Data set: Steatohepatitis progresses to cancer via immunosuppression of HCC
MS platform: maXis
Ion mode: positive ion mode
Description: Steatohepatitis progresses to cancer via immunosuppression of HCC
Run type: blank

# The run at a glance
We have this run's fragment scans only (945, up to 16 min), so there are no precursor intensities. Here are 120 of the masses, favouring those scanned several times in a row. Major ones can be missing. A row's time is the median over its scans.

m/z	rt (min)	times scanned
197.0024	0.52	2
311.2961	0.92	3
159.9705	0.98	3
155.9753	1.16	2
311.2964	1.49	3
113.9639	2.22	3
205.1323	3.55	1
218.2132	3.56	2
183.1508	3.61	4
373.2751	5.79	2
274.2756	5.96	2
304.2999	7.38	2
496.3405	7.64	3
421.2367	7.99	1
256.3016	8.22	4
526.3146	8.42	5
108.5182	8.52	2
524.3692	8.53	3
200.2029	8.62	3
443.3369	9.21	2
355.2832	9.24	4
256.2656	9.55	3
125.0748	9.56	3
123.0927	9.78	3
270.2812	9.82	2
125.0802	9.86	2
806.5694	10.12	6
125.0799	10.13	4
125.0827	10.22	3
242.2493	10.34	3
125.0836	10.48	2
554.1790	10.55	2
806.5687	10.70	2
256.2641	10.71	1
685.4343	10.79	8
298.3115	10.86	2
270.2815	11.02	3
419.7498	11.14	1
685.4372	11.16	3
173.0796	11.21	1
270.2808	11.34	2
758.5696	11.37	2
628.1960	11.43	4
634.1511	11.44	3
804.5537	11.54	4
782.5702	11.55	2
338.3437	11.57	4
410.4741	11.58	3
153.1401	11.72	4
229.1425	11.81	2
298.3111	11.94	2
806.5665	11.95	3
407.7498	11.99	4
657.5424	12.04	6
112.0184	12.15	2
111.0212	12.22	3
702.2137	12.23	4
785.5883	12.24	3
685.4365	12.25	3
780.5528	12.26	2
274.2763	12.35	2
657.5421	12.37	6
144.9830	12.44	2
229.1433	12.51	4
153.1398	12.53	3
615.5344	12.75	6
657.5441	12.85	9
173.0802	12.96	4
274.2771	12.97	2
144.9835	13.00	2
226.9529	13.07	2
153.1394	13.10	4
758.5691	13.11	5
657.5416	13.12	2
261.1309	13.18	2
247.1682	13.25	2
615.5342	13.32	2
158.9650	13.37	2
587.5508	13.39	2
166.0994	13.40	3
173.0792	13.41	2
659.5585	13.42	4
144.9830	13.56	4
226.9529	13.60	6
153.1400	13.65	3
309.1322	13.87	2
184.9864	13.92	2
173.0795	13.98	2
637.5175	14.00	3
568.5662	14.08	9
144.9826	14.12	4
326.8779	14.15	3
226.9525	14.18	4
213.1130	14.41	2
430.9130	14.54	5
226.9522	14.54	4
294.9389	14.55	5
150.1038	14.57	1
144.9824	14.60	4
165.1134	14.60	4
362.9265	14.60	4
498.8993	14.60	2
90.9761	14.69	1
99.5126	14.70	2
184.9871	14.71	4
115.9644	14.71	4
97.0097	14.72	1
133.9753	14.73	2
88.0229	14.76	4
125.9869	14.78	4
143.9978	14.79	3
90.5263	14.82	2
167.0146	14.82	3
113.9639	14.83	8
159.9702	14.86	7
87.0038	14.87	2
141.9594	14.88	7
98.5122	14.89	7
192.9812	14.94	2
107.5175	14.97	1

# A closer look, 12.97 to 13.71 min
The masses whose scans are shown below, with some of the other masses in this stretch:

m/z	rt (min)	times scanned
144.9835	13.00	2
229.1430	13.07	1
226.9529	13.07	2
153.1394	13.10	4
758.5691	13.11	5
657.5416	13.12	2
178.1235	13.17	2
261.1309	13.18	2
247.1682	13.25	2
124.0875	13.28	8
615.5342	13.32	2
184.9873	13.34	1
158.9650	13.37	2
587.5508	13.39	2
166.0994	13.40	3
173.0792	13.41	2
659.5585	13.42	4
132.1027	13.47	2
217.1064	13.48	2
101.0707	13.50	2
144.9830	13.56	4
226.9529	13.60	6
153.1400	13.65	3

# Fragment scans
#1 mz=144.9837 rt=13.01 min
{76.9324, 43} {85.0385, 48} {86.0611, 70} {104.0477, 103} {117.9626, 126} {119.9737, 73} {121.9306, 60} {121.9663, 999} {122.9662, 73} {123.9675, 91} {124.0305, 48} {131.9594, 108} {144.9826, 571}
Ion formula probably C5H2N2NaS+. A better scan would help confirm this. Some main peaks are unassigned, so the spectrum may be mixed.

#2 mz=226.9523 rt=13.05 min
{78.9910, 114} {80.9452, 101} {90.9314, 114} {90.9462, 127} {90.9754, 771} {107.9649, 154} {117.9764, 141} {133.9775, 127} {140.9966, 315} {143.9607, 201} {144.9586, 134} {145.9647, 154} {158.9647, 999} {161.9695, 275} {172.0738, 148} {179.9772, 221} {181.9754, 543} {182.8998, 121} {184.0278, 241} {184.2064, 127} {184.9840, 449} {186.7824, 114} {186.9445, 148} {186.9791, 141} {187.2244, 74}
Reads as salt cluster ion. A better scan would help confirm this. (p = 0.78)

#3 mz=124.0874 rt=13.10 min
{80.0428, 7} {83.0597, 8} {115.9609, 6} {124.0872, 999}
Ion formula probably C6H10N3+.

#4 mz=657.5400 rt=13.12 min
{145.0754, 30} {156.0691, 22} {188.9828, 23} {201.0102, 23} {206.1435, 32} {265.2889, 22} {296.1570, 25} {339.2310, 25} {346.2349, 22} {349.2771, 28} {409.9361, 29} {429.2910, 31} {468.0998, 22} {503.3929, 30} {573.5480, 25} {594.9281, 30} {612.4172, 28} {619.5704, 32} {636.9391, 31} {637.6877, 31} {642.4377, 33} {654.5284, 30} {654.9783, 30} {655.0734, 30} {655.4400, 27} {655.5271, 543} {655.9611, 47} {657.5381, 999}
Ion formula probably C42H71O5+. The selected precursor is its M+2 isotope peak. (p = 0.51)

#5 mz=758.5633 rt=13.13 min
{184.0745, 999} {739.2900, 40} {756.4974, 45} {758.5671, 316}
C42H81NO8P+; most likely C42H80NO8P as [M+H]+. No structure assigned. (p = 0.75) Likely class: Glycerophospholipids.

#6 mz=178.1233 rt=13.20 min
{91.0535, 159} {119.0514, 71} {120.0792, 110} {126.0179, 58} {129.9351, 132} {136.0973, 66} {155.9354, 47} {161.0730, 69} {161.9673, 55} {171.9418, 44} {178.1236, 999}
Ion formula probably C11H16NO+.

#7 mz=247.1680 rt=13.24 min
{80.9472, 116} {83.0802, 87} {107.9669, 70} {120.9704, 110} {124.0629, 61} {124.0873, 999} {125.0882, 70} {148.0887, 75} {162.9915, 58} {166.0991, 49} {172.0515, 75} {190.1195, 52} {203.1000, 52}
Ion formula probably C16H23O2+. (p = 0.64)

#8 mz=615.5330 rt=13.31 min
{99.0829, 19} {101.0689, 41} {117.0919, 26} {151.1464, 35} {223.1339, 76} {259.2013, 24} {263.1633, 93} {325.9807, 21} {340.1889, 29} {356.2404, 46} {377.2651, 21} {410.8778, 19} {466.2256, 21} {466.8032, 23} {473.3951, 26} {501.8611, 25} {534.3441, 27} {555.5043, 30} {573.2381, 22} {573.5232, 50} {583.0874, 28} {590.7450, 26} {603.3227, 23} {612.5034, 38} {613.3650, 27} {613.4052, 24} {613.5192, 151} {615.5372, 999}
Ion formula probably C40H71O4+. A better scan would help confirm this.

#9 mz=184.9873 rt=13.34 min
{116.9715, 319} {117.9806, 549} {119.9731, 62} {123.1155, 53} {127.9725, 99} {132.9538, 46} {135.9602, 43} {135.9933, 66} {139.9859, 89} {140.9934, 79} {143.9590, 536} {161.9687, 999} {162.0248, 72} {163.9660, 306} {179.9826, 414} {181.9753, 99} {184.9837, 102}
Reads as inorganic or metal-containing ion. (p = 0.80)

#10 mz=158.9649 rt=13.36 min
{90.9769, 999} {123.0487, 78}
Reads as salt cluster ion. A better scan would help confirm this. (p = 0.95)

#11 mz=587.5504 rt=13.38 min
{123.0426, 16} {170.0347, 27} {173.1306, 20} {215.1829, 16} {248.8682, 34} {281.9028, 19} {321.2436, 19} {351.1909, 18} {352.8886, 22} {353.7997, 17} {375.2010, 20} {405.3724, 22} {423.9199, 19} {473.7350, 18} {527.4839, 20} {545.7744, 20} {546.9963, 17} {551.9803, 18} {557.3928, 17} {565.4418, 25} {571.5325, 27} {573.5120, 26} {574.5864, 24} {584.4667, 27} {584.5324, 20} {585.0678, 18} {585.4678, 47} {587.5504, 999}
Composition C36H72N2NaO2+; not identified further. Another ion of the same compound would help confirm this.

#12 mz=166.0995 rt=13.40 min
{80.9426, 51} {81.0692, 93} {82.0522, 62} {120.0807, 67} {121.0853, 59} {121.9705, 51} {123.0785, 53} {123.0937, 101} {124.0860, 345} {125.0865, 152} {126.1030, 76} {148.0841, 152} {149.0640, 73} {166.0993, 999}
Mass differences fit HNCO to 123.0937. No confident formula. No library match.

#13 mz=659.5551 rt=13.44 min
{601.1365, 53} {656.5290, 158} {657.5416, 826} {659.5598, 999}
Ion formula probably C42H75O5+. A better scan would help confirm this.

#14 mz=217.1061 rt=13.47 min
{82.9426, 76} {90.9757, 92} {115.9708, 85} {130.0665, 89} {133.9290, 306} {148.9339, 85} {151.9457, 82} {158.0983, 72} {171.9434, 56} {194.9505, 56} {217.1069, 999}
Reads as inorganic or metal-containing ion. A better scan would help confirm this. (p = 0.77)

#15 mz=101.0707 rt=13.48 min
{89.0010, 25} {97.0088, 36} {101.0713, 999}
Ion formula probably C4H9N2O+.

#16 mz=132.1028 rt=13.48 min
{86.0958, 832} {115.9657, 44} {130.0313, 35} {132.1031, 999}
C6H14NO2+; most likely C6H13NO2 as [M+H]+. No structure assigned. (p = 0.82). Likely class: Carboxylic acids and derivatives. A better scan would help confirm this.
Annotated peaks: 132.1031 C6H14NO2+ (precursor); 86.0958 C5H12N+ (loss of CH2O2)
Chance of each structure for C6H13NO2 [M+H]+: 27% Isoleucine, CCC(C)C(N)C(=O)O; 5% Leucine, CC(C)CC(N)C(=O)O; 68% not listed

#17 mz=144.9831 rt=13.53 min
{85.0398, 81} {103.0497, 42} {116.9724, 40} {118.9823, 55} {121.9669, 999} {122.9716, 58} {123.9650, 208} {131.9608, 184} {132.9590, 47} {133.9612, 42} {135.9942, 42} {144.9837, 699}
Reads as inorganic or metal-containing ion. (p = 0.80)

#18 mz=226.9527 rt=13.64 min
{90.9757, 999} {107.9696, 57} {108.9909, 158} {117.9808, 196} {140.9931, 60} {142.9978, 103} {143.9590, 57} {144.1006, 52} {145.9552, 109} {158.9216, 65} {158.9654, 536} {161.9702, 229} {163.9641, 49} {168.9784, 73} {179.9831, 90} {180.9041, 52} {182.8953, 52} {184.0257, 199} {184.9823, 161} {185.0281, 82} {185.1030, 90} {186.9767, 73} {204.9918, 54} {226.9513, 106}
Reads as salt cluster ion. A better scan would help confirm this. (p = 0.78)

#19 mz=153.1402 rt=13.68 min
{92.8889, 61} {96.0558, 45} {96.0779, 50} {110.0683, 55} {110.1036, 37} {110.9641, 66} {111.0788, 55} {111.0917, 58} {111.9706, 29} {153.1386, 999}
Ion formula probably C9H17N2+. A better scan would help confirm this.

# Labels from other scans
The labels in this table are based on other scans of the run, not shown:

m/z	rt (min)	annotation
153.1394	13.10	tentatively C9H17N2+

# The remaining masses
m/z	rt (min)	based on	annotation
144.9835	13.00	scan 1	tentatively C5H2N2NaS+ (the spectrum may be mixed)
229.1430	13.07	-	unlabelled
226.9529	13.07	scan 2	probably a salt cluster ion
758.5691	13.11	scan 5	probably C42H80NO8P [M+H]+
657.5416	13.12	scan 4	perhaps an isotope peak of C42H71O5+
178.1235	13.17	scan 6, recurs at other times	tentatively C11H16NO+ (perhaps background, or a peak's tail)
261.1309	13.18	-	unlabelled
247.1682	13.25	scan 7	tentatively C16H23O2+
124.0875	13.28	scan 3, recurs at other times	tentatively C6H10N3+ (perhaps background, or a peak's tail)
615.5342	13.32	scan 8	tentatively C40H71O4+
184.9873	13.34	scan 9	probably an inorganic or metal-containing ion
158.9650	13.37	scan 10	probably a salt cluster ion
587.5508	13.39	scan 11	probably C36H72N2NaO2+
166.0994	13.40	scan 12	unlabelled
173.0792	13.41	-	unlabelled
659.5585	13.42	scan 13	tentatively C42H75O5+
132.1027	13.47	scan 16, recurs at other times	probably C6H13NO2 [M+H]+ (perhaps background, or a peak's tail)
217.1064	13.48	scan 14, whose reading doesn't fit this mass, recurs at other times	unlabelled (perhaps background, or a peak's tail)
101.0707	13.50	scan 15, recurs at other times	tentatively C4H9N2O+ (perhaps background, or a peak's tail)
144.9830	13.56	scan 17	probably an inorganic or metal-containing ion
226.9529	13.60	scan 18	probably a salt cluster ion
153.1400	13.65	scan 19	tentatively C9H17N2+